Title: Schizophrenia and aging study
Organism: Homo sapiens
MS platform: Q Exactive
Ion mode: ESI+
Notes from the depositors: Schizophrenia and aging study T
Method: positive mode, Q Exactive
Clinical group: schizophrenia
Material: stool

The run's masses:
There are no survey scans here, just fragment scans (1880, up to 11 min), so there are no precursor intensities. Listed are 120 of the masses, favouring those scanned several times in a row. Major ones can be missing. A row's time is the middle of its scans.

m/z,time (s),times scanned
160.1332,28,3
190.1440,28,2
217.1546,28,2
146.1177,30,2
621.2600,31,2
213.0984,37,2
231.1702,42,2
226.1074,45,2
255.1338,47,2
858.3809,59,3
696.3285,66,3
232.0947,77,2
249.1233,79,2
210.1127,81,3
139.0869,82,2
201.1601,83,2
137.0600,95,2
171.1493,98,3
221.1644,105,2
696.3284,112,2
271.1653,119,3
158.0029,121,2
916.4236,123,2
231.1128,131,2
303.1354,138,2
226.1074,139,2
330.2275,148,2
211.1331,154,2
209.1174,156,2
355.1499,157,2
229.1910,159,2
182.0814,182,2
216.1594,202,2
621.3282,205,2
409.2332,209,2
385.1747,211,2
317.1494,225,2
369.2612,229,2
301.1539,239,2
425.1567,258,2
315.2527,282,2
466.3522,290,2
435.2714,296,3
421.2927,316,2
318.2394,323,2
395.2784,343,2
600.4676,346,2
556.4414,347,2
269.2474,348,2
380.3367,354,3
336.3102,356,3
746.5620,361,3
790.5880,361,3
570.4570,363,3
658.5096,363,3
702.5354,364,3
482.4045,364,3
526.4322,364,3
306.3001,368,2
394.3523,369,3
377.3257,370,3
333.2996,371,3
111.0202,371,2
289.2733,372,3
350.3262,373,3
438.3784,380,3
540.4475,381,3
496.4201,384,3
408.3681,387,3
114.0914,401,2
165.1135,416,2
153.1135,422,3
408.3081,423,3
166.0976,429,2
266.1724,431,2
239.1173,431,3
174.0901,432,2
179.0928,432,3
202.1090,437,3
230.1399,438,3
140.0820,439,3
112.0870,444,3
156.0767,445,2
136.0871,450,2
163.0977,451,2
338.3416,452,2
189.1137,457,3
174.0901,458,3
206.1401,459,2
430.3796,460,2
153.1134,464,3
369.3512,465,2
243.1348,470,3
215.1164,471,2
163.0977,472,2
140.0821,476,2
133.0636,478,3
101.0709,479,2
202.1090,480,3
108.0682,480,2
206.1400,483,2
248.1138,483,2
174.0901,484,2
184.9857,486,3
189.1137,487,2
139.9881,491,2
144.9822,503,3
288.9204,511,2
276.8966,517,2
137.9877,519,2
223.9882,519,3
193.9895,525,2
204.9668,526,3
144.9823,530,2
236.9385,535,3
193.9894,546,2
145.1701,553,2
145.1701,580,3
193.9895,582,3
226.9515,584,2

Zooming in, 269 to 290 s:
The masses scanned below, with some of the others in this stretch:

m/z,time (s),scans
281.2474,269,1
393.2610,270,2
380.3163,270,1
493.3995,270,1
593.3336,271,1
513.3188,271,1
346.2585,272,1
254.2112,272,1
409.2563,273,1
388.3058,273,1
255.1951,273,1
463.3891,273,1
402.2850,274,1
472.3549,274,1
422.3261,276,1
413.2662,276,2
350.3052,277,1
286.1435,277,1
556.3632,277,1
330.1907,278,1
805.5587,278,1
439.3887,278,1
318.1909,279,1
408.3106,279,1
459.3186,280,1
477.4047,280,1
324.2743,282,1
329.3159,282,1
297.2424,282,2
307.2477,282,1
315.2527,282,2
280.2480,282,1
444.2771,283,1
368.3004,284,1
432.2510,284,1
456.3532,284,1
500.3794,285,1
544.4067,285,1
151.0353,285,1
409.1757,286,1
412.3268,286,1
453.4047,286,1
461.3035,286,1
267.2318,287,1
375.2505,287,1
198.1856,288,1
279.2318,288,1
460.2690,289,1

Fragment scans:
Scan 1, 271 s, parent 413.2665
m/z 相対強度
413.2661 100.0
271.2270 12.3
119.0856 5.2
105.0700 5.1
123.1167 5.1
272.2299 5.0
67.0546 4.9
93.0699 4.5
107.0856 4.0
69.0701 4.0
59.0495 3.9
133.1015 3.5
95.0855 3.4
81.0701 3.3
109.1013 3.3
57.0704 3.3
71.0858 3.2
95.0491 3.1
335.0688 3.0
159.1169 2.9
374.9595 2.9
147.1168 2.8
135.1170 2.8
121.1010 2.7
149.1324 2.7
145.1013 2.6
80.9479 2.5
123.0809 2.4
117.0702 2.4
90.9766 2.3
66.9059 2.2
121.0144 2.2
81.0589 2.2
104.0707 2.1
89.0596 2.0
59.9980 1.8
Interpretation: Best ion formula, uncertain: C24H38NaO4+. Estimated probability 0.68.
Peaks:
  57.0704 C4H9+
  59.0495 C3H7O+
  67.0546 C5H7+
  69.0701 C5H9+
  71.0858 C5H11+
  81.0701 C6H9+
  93.0699 C7H9+
  95.0491 C6H7O+
  95.0855 C7H11+
  105.0700 C8H9+
  107.0856 C8H11+
  109.1013 C8H13+
  117.0702 C9H9+
  119.0856 C9H11+
  121.1010 C9H13+
  123.0809 C8H11O+
  123.1167 C9H15+
  133.1015 C10H13+
  135.1170 C10H15+
  145.1013 C11H13+
  147.1168 C11H15+
  149.1324 C11H17+
  159.1169 C12H15+
  271.2270 C16H31O3+
  413.2661 C24H38NaO4+ precursor

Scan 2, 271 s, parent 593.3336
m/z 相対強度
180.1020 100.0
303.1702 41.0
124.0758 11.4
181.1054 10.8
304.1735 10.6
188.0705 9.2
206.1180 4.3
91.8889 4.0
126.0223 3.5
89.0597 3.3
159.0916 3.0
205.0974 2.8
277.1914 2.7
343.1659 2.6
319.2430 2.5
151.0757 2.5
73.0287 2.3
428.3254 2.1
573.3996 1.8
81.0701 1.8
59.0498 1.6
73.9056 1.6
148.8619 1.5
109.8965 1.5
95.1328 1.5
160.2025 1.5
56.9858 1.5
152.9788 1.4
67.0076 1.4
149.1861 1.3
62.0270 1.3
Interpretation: Tentatively Urobilinogen, CCC1=C(C)C(Cc2[nH]c(Cc3[nH]c(CC4NC(=O)C(C)=C4CC)c(C)c3CCC(=O)O)c(CCC(=O)O)c2C)NC1=O (C33H44N4O6, [M+H]+). Estimated probability 0.61. Class: Tetrapyrroles and derivatives.
Peaks:
  124.0758 C7H10NO+
  180.1020 C10H14NO2+
  188.0705 C11H10NO2+
  206.1180 C12H16NO2+
  303.1702 C17H23N2O3+
Possible structures for C33H44N4O6 [M+H]+ (probability):
  Urobilinogen, CCC1=C(C)C(Cc2[nH]c(Cc3[nH]c(CC4NC(=O)C(C)=C4CC)c(C)c3CCC(=O)O)c(CCC(=O)O)c2C)NC1=O 0.61
  CCC1=C(C)C(Cc2[nH]c(Cc3[nH]c(CC4NC(=O)C(CC)=C4C)c(C)c3CCC(=O)O)c(CCC(=O)O)c2C)NC1=O 0.06
  none of these 0.33

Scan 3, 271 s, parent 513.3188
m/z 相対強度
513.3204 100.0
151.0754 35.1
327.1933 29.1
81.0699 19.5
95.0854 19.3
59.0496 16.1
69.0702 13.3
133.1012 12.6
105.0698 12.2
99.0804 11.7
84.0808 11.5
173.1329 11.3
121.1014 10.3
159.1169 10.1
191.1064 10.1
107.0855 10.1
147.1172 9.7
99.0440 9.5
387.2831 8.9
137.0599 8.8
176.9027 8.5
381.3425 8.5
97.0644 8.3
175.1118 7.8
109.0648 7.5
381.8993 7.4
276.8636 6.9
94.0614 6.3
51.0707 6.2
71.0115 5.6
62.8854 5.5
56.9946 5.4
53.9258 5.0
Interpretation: Small ions: 173.1329 C13H17+, 159.1169 C12H15+, 147.1172 C11H15+, 133.1012 C10H13+, 121.1014 C9H13+, 109.0648 C7H9O+, 107.0855 C8H11+, 105.0698 C8H9+, 99.0804 C6H11O+, 99.0440 C5H7O2+, 95.0854 C7H11+, 84.0808 C5H10N+, 81.0699 C6H9+, 69.0702 C5H9+, 59.0496 C3H7O+. Commonly read as 84.0808 (lysine or pipecolate immonium), though other structures fit.

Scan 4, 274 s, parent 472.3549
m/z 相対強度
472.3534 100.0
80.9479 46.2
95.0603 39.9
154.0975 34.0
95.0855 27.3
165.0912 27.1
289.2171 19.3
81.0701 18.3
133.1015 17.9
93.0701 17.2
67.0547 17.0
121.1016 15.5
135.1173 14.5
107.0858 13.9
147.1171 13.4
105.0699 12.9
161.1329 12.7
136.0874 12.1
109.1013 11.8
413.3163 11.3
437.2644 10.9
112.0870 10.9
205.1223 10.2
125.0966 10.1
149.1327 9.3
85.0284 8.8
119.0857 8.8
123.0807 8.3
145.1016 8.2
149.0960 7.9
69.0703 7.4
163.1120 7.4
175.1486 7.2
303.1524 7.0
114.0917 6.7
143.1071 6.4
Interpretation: Small ions: 163.1120 C11H15O+, 161.1329 C12H17+, 154.0975 C7H12N3O+, 149.1327 C11H17+, 149.0960 C10H13O+, 147.1171 C11H15+, 145.1016 C11H13+, 143.1071 C8H15O2+, 136.0874 C7H10N3+, 135.1173 C10H15+, 133.1015 C10H13+, 125.0966 C8H13O+, 123.0807 C8H11O+, 121.1016 C9H13+, 119.0857 C9H11+, 114.0917 C6H12NO+, 112.0870 C5H10N3+, 109.1013 C8H13+, 107.0858 C8H11+, 105.0699 C8H9+, 95.0855 C7H11+, 95.0603 C5H7N2+, 93.0701 C7H9+, 85.0284 C4H5O2+, 81.0701 C6H9+, 69.0703 C5H9+, 67.0547 C5H7+.

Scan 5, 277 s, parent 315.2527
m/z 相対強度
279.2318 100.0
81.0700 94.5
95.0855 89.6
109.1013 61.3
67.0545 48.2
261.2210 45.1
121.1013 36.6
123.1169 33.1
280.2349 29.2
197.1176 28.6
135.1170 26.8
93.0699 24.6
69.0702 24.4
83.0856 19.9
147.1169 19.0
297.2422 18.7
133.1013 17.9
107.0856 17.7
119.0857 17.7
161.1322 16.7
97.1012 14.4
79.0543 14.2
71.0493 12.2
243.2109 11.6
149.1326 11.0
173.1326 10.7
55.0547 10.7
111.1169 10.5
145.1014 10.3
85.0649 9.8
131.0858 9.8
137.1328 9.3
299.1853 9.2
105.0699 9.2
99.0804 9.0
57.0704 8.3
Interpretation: Likely formula C18H34O4 ([M+H]+, ion C18H35O4+). Estimated probability 0.80.
Peaks:
  55.0547 C4H7+
  57.0704 C4H9+
  67.0545 C5H7+
  69.0702 C5H9+
  71.0493 C4H7O+
  79.0543 C6H7+
  81.0700 C6H9+
  83.0856 C6H11+
  85.0649 C5H9O+
  93.0699 C7H9+
  95.0855 C7H11+
  97.1012 C7H13+
  99.0804 C6H11O+
  105.0699 C8H9+
  107.0856 C8H11+
  109.1013 C8H13+
  111.1169 C8H15+
  119.0857 C9H11+
  121.1013 C9H13+
  123.1169 C9H15+
  131.0858 C10H11+
  133.1013 C10H13+
  135.1170 C10H15+
  137.1328 C10H17+
  145.1014 C11H13+
  147.1169 C11H15+
  149.1326 C11H17+
  161.1322 C12H17+
  173.1326 C13H17+
  243.2109 C18H27+
  261.2210 C18H29O+ (loss of 3 H2O)
  279.2318 C18H31O2+ (loss of 2 H2O)
  297.2422 C18H33O3+ (loss of H2O)
Possible structures for C18H34O4 [M+H]+ (probability):
  18-hydroxy-(9,10)-epoxy-octadecanoate, O=C(O)CCCCCCCC1OC1CCCCCCCCO 0.10
  none of these 0.90

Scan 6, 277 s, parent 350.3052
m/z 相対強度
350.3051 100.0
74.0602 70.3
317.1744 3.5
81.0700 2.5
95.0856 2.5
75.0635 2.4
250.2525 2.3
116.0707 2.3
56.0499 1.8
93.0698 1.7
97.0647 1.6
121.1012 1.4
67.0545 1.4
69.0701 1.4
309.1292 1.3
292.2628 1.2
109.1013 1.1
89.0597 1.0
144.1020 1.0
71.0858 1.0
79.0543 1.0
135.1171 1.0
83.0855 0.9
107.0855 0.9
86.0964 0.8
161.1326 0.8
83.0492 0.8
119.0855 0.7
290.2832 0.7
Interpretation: Ion formula C22H40NO2+; adduct and structure open. Estimated probability 0.99.
Peaks:
  74.0602 C3H8NO+
  350.3051 C22H40NO2+ precursor

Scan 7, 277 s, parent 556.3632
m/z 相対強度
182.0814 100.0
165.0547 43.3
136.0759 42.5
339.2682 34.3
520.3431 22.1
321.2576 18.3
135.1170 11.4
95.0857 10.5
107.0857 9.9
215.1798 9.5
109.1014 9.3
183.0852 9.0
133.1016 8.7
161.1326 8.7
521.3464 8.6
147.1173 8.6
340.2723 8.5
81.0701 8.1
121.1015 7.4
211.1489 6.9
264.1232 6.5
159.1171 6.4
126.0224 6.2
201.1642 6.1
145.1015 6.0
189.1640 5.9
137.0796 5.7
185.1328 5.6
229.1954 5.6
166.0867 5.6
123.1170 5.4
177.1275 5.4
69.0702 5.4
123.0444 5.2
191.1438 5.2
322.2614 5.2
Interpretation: [M+H]+ of C33H49NO6: Tyr-DCA, CC(CCC(=O)NC(Cc1ccc(O)cc1)C(=O)O)C1CCC2C3CCC4CC(O)CCC4(C)C3CC(O)C12C, or an isomer much like it. Estimated probability 0.97. Class: Steroids and steroid derivatives.
Peaks:
  69.0702 C5H9+
  81.0701 C6H9+
  95.0857 C7H11+
  107.0857 C8H11+
  109.1014 C8H13+
  121.1015 C9H13+
  123.0444 C7H7O2+
  123.1170 C9H15+
  133.1016 C10H13+
  135.1170 C10H15+
  136.0759 C8H10NO+
  145.1015 C11H13+
  147.1173 C11H15+
  159.1171 C12H15+
  161.1326 C12H17+
  165.0547 C9H9O3+
  166.0867 C9H12NO2+
  177.1275 C12H17O+
  182.0814 C9H12NO3+
  185.1328 C14H17+
  189.1640 C14H21+
  191.1438 C13H19O+
  201.1642 C15H21+
  211.1489 C16H19+
  215.1798 C16H23+
  229.1954 C17H25+
  264.1232 C14H18NO4+
  321.2576 C24H33+
  339.2682 C24H35O+
  520.3431 C33H46NO4+ (loss of 2 H2O)
Possible structures for C33H49NO6 [M+H]+ (probability):
  Tyr-DCA, CC(CCC(=O)NC(Cc1ccc(O)cc1)C(=O)O)C1CCC2C3CCC4CC(O)CCC4(C)C3CC(O)C12C 0.43
  Tyr-CDCA, CC(CCC(=O)NC(Cc1ccc(O)cc1)C(=O)O)C1CCC2C3C(O)CC4CC(O)CCC4(C)C3CCC12C 0.08
  none of these 0.49

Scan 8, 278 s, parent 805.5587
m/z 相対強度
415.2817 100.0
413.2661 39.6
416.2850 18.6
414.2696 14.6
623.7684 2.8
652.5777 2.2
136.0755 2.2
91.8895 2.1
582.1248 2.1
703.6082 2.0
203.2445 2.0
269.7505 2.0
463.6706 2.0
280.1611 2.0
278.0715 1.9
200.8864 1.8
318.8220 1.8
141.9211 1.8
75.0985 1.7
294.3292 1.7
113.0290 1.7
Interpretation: Best ion formula, uncertain: C48H78NaO8+. Estimated probability 0.64. Class: Steroids and steroid derivatives.
Peaks:
  413.2661 C24H38NaO4+
  415.2817 C24H40NaO4+
Possible structures for C48H78O8 [M+Na]+ (probability):
  CC(CCC(=O)OC1CCC2(C)C(C1)CC(O)C1C2CC(O)C2(C)C(C(C)CCC(=O)O)CCC12)C1CCC2C3CCC4CC(O)CCC4(C)C3CC(O)C12C 0.13
  CC(CCC(=O)OC1CCC2(C)C(C1)CC(O)C1C2CC(O)C2(C)C(C(C)CCC(=O)O)CCC12)C1CCC2C3C(O)CC4CC(O)CCC4(C)C3CCC12C 0.11
  none of these 0.76

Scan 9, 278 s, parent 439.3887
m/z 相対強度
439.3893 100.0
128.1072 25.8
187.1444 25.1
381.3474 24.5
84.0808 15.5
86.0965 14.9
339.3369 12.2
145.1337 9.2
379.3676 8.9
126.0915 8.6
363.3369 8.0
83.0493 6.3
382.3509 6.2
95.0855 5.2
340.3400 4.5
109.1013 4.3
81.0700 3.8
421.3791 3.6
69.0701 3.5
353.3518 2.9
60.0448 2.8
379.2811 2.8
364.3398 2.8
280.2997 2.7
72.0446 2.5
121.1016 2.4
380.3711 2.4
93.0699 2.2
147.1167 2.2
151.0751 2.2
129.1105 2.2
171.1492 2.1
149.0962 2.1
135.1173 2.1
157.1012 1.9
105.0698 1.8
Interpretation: Best ion formula, uncertain: C26H51N2O3+. Estimated probability 0.84.
Peaks:
  60.0448 C2H6NO+
  69.0701 C5H9+
  72.0446 C3H6NO+
  81.0700 C6H9+
  83.0493 C5H7O+
  84.0808 C5H10N+
  86.0965 C5H12N+
  93.0699 C7H9+
  95.0855 C7H11+
  105.0698 C8H9+
  109.1013 C8H13+
  121.1016 C9H13+
  126.0915 C7H12NO+
  128.1072 C7H14NO+
  135.1173 C10H15+
  145.1337 C7H17N2O+
  147.1167 C11H15+
  149.0962 C10H13O+
  151.0751 C9H11O2+
  157.1012 C12H13+
  171.1492 C9H19N2O+
  187.1444 C9H19N2O2+
  280.2997 C19H38N+
  339.3369 C21H43N2O+
  353.3518 C22H45N2O+ (loss of C4H6O2)
  363.3369 C23H43N2O+ (loss of C3H8O2)
  379.3676 C24H47N2O+ (loss of C2H4O2)
  381.3474 C23H45N2O2+ (loss of C3H6O)
  421.3791 C26H49N2O2+ (loss of H2O)
  439.3893 C26H51N2O3+ precursor

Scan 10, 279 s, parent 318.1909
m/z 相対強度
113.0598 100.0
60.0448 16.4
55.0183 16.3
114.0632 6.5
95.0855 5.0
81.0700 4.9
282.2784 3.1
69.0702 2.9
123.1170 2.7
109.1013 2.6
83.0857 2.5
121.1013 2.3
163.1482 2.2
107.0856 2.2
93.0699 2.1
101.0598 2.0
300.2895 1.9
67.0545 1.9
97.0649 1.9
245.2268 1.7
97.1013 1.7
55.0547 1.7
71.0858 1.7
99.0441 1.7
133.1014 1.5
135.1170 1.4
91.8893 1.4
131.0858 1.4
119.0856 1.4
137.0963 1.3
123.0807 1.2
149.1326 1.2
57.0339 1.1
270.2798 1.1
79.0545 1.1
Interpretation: Likely formula C15H24O6 ([M+NH4]+, ion C15H28NO6+). Estimated probability 0.87.
Peaks:
  55.0183 C3H3O+
  81.0700 C6H9+
  95.0855 C7H11+
  113.0598 C6H9O2+
Possible structures for C15H24O6 [M+NH4]+ (probability):
  2-[2-(2-prop-2-enoyloxypropoxy)propoxy]propyl prop-2-enoate, C=CC(=O)OCC(C)OCC(C)OCC(C)OC(=O)C=C 0.23
  C=CC(=O)OCC(C)OCC(C)OC(C)COC(=O)C=C 0.17
  C=CC(=O)OC(C)COCC(C)OCC(C)OC(=O)C=C 0.10
  3-[3-(3-prop-2-enoyloxypropoxy)propoxy]propyl prop-2-enoate, C=CC(=O)OCCCOCCCOCCCOC(=O)C=C 0.04
  none of these 0.46

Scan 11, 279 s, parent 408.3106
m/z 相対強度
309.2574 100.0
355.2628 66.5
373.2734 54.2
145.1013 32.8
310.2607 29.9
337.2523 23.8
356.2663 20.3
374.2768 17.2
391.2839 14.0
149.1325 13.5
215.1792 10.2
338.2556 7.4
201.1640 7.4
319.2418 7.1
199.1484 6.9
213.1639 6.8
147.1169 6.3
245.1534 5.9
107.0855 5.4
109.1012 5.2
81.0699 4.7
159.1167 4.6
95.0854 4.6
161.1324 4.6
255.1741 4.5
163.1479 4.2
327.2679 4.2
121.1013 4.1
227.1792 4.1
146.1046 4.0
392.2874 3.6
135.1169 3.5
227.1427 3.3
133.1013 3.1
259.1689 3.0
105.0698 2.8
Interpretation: Formula C24H38O4, ion [M+NH4]+. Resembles 12-Ketolithocholic acid (CC(CCC(=O)O)C1CCC2C3CCC4CC(O)CCC4(C)C3CC(=O)C12C) but not peak for peak; possibly an isomer. Class: Lipids and lipid-like molecules > Steroids and steroid derivatives.
Peaks:
  81.0699 C6H9+
  95.0854 C7H11+
  105.0698 C8H9+
  107.0855 C8H11+
  109.1012 C8H13+
  121.1013 C9H13+
  133.1013 C10H13+
  135.1169 C10H15+
  145.1013 C11H13+
  147.1169 C11H15+
  149.1325 C11H17+
  159.1167 C12H15+
  161.1324 C12H17+
  163.1479 C12H19+
  199.1484 C15H19+
  201.1640 C15H21+
  213.1639 C16H21+
  215.1792 C16H23+
  309.2574 C23H33+
  337.2523 C24H33O+
  355.2628 C24H35O2+ (loss of 2 H2O + NH3)
  373.2734 C24H37O3+ (loss of H2O + NH3)
  391.2839 C24H39O4+ (loss of NH3)

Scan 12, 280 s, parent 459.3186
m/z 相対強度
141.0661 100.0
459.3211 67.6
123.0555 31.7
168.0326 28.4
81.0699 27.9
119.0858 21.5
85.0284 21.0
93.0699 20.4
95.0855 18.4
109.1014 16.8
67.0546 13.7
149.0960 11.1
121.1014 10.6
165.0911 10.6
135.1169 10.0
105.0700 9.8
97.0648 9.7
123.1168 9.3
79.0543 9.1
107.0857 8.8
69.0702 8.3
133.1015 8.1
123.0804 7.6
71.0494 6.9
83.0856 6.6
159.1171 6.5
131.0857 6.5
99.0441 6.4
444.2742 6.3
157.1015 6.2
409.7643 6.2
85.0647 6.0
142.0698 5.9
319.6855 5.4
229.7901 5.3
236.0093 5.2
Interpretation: Small ions: 159.1171 C12H15+, 157.1015 C12H13+, 149.0960 C10H13O+, 141.0661 C6H9N2O2+, 135.1169 C10H15+, 133.1015 C10H13+, 131.0857 C10H11+, 123.1168 C9H15+, 123.0804 C8H11O+, 123.0555 C6H7N2O+, 121.1014 C9H13+, 119.0858 C9H11+, 109.1014 C8H13+, 107.0857 C8H11+, 105.0700 C8H9+, 99.0441 C5H7O2+, 97.0648 C6H9O+, 95.0855 C7H11+, 93.0699 C7H9+, 85.0647 C5H9O+, 85.0284 C4H5O2+, 83.0856 C6H11+, 81.0699 C6H9+, 79.0543 C6H7+, 71.0494 C4H7O+, 69.0702 C5H9+, 67.0546 C5H7+.

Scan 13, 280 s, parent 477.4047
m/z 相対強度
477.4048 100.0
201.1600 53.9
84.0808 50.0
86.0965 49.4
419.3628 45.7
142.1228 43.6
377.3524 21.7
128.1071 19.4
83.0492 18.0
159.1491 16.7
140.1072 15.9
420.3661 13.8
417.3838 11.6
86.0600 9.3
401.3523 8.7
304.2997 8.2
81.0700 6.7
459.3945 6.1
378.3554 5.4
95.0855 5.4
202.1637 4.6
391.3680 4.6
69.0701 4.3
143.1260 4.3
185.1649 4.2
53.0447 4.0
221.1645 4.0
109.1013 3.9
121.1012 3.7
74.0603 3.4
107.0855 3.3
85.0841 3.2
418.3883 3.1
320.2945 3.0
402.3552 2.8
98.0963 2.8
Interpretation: Likely formula C29H52N2O3 ([M+H]+, ion C29H53N2O3+). Estimated probability 0.83.
Peaks:
  69.0701 C5H9+
  74.0603 C3H8NO+
  81.0700 C6H9+
  83.0492 C5H7O+
  84.0808 C5H10N+
  86.0600 C4H8NO+
  86.0965 C5H12N+
  95.0855 C7H11+
  98.0963 C6H12N+
  107.0855 C8H11+
  109.1013 C8H13+
  121.1012 C9H13+
  128.1071 C7H14NO+
  140.1072 C8H14NO+
  142.1228 C8H16NO+
  159.1491 C8H19N2O+
  185.1649 C10H21N2O+
  201.1600 C10H21N2O2+
  221.1645 C13H21N2O+
  304.2997 C21H38N+
  320.2945 C21H38NO+
  377.3524 C24H45N2O+
  391.3680 C25H47N2O+ (loss of C4H6O2)
  401.3523 C26H45N2O+ (loss of C3H8O2)
  417.3838 C27H49N2O+ (loss of C2H4O2)
  419.3628 C26H47N2O2+ (loss of C3H6O)
  459.3945 C29H51N2O2+ (loss of H2O)
  477.4048 C29H53N2O3+ precursor

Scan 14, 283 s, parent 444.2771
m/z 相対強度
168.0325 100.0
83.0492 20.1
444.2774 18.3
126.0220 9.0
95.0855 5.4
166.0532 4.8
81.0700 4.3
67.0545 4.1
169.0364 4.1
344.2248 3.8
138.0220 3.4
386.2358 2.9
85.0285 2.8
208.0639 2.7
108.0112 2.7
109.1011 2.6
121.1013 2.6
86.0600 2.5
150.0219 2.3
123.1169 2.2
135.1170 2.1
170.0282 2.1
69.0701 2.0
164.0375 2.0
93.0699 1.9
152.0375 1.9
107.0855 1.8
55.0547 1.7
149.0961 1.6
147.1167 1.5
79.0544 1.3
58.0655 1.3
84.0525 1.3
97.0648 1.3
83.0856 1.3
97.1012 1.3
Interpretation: Level 4: C23H42NO5S+.
Peaks:
  67.0545 C5H7+
  81.0700 C6H9+
  83.0492 C5H7O+
  95.0855 C7H11+
  126.0220 C2H8NO3S+
  166.0532 C5H12NO3S+
  168.0325 C4H10NO4S+
  444.2774 C23H42NO5S+ precursor

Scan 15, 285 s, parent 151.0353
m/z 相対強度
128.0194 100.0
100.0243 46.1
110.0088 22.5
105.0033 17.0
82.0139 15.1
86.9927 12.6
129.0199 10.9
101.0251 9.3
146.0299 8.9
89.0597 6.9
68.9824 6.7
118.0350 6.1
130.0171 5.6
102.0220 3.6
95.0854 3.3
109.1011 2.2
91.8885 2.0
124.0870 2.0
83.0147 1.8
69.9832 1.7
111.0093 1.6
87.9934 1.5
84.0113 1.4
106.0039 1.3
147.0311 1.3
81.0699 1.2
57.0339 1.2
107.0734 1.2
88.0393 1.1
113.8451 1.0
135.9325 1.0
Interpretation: Probably not a sample metabolite as such: magnesium adduct ion, MgC5H7N2O2+. Estimated probability 0.79.

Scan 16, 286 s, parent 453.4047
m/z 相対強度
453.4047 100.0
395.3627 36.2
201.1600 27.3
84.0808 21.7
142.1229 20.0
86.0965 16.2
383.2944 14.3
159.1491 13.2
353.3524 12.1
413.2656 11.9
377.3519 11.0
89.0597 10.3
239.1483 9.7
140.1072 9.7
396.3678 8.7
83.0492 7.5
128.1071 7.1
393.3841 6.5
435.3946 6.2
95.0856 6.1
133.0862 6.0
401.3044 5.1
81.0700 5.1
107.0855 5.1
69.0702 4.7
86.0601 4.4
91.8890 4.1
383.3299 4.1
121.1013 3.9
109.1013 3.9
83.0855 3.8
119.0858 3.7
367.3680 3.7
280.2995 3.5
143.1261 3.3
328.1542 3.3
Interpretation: Ion formula C27H53N2O3+; adduct and structure open. Estimated probability 0.96.
Peaks:
  69.0702 C5H9+
  81.0700 C6H9+
  83.0492 C5H7O+
  83.0855 C6H11+
  84.0808 C5H10N+
  86.0601 C4H8NO+
  86.0965 C5H12N+
  95.0856 C7H11+
  107.0855 C8H11+
  109.1013 C8H13+
  119.0858 C9H11+
  121.1013 C9H13+
  128.1071 C7H14NO+
  140.1072 C8H14NO+
  142.1229 C8H16NO+
  159.1491 C8H19N2O+
  201.1600 C10H21N2O2+
  280.2995 C19H38N+
  353.3524 C22H45N2O+
  367.3680 C23H47N2O+ (loss of C4H6O2)
  377.3519 C24H45N2O+ (loss of C3H8O2)
  393.3841 C25H49N2O+ (loss of C2H4O2)
  395.3627 C24H47N2O2+ (loss of C3H6O)
  435.3946 C27H51N2O2+ (loss of H2O)
  453.4047 C27H53N2O3+ precursor

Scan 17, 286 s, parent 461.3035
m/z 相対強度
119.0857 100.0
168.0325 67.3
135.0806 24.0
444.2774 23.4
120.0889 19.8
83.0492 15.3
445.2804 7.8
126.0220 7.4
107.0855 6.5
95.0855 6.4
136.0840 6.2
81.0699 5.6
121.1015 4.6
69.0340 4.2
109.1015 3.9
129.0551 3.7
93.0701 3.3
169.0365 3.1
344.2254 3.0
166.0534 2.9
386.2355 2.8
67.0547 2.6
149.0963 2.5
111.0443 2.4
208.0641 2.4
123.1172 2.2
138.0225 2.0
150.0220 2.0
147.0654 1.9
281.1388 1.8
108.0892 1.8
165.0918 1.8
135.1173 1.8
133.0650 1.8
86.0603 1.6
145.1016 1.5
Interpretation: Losses from the precursor: NH3 to 444.2774. Small ions: 135.0806 C9H11O+, 119.0857 C9H11+, 107.0855 C8H11+, 95.0855 C7H11+, 83.0492 C5H7O+, 81.0699 C6H9+. Tentative formulas, best first: C23H45N2O5S+ 0.30.

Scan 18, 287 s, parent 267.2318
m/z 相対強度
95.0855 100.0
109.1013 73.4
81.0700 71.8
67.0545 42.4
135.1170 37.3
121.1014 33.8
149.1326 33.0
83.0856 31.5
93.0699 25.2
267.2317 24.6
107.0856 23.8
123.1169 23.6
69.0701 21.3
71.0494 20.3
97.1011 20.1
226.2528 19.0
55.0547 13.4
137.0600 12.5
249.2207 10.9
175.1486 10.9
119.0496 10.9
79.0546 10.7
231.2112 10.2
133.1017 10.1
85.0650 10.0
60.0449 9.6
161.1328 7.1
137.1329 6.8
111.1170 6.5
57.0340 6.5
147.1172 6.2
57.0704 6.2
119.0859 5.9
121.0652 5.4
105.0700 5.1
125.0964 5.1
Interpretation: Level 3: related to FA 18:2;O, with -CH2O (-30.0106 Da). So [M+H]+ of C17H30O2. The scaffold is a hypothesis.
Peaks:
  55.0547 C4H7+
  57.0704 C4H9+
  67.0545 C5H7+
  69.0701 C5H9+
  71.0494 C4H7O+
  79.0546 C6H7+
  81.0700 C6H9+
  83.0856 C6H11+
  85.0650 C5H9O+
  93.0699 C7H9+
  95.0855 C7H11+
  97.1011 C7H13+
  105.0700 C8H9+
  107.0856 C8H11+
  109.1013 C8H13+
  111.1170 C8H15+
  119.0859 C9H11+
  121.1014 C9H13+
  123.1169 C9H15+
  125.0964 C8H13O+
  133.1017 C10H13+
  135.1170 C10H15+
  137.1329 C10H17+
  149.1326 C11H17+
  231.2112 C17H27+ (loss of 2 H2O)
  249.2207 C17H29O+ (loss of H2O)
  267.2317 C17H31O2+ precursor

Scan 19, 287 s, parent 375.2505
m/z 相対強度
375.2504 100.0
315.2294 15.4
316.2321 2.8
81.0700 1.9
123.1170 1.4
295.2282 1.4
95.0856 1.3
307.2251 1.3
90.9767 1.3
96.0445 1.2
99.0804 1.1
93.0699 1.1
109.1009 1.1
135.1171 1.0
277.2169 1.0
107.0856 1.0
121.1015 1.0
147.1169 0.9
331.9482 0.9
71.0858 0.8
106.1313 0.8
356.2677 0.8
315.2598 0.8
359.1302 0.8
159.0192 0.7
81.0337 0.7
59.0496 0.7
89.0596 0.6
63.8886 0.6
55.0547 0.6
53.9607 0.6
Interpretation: Likely formula C21H36O4 ([M+Na]+, ion C21H36NaO4+). Estimated probability 0.92.
Peaks:
  55.0547 C4H7+
  59.0496 C3H7O+
  71.0858 C5H11+
  81.0337 C5H5O+
  81.0700 C6H9+
  93.0699 C7H9+
  95.0856 C7H11+
  99.0804 C6H11O+
  107.0856 C8H11+
  109.1009 C8H13+
  121.1015 C9H13+
  123.1170 C9H15+
  135.1171 C10H15+
  147.1169 C11H15+
  277.2169 C18H29O2+ (loss of C3H7NaO2)
  307.2251 C17H32NaO3+ (loss of C4H4O)
  315.2294 C19H32NaO2+ (loss of C2H4O2)
  375.2504 C21H36NaO4+ precursor

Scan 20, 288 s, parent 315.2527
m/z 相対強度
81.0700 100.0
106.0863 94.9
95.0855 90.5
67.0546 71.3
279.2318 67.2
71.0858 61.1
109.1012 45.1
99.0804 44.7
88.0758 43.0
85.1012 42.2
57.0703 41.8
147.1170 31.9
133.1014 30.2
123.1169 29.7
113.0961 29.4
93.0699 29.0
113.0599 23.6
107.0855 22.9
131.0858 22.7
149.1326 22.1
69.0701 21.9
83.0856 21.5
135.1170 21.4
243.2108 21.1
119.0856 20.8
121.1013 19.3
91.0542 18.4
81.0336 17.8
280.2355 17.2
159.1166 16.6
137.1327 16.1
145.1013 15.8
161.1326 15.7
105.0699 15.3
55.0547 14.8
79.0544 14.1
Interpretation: Losses from the precursor: 2 H2O to 279.2318. Small ions: 137.1327 C10H17+, 123.1169 C9H15+, 113.0961 C7H13O+, 113.0599 C6H9O2+, 109.1012 C8H13+, 107.0855 C8H11+, 106.0863 C4H12NO2+, 105.0699 C8H9+, 99.0804 C6H11O+, 95.0855 C7H11+, 93.0699 C7H9+, 91.0542 C7H7+, 88.0758 C4H10NO+, 85.1012 C6H13+, 83.0856 C6H11+, 81.0700 C6H9+, 81.0336 C5H5O+, 79.0544 C6H7+, 71.0858 C5H11+, 69.0701 C5H9+, 67.0546 C5H7+, 57.0703 C4H9+, 55.0547 C4H7+. Commonly read as 91.0542 (benzyl or tropylium), though other structures fit.

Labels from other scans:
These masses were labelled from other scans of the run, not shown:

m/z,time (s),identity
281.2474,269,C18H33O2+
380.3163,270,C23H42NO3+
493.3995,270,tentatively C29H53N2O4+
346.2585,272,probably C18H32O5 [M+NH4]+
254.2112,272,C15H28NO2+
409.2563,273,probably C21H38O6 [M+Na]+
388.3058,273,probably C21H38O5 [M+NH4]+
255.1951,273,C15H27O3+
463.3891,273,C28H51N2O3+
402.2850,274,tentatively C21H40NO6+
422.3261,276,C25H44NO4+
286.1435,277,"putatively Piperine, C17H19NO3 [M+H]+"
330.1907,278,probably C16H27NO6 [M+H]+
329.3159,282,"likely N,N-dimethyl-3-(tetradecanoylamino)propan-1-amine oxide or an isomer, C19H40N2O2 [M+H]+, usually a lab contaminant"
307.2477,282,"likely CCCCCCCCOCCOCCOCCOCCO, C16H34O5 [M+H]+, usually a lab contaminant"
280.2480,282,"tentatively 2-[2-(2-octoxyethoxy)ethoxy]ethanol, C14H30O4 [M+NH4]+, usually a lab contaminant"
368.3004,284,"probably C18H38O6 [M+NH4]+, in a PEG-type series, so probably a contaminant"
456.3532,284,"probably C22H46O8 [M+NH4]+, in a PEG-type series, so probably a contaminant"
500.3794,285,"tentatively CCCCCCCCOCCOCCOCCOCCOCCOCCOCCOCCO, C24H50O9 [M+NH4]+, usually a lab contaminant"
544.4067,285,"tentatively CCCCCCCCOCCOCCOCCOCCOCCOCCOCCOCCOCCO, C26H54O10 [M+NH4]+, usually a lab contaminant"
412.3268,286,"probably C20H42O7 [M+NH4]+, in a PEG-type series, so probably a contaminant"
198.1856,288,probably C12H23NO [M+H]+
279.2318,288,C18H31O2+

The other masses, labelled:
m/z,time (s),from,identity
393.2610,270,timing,probably [M+Na]+ of the molecule that gives 388.3058 (C21H38O5)
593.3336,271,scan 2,"tentatively Urobilinogen, C33H44N4O6 [M+H]+"
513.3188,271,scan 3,unknown
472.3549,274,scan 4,unknown
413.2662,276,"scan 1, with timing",probably [M+Na]+ of the molecule that gives 408.3106 (tentatively 12-Ketolithocholic acid or an isomer)
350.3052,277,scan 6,C22H40NO2+
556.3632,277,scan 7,"Tyr-DCA or an isomer, C33H49NO6 [M+H]+"
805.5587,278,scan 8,tentatively C48H78NaO8+
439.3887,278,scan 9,tentatively C26H51N2O3+
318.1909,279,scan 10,probably C15H24O6 [M+NH4]+
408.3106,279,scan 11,"tentatively 12-Ketolithocholic acid or an isomer, C24H38O4 [M+NH4]+"
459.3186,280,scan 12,unknown
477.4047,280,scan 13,probably C29H52N2O3 [M+H]+
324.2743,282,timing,"probably [M+NH4]+ of the molecule that gives 307.2477 (likely CCCCCCCCOCCOCCOCCOCCO), usually a lab contaminant"
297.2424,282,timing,probably [M+H-H2O]+ of the molecule that gives 315.2527 (C18H34O4)
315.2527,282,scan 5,probably C18H34O4 [M+H]+
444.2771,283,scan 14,C23H42NO5S+
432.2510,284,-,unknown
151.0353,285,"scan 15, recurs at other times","probably a magnesium adduct ion (perhaps background, or a peak's tail)"
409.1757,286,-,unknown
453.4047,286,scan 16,C27H53N2O3+
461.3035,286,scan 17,unknown
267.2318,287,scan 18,probably C17H30O2 [M+H]+
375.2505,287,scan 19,probably C21H36O4 [M+Na]+
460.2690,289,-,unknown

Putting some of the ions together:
- At 273 s, 2 masses probably come from one molecule, C21H38O5: 388.3058 [M+NH4]+ and 393.2610 [M+Na]+.
- At 279 s, 2 masses probably come from one molecule, tentatively 12-Ketolithocholic acid or an isomer (C24H38O4): 408.3106 [M+NH4]+ and 413.2662 [M+Na]+.
- At 282 s, 2 masses probably come from one molecule, likely CCCCCCCCOCCOCCOCCOCCO (C16H34O5), usually a lab contaminant: 307.2477 [M+H]+ and 324.2743 [M+NH4]+.
- At 282 s, 2 masses probably come from one molecule, C18H34O4: 315.2527 [M+H]+ and 297.2424 [M+H-H2O]+.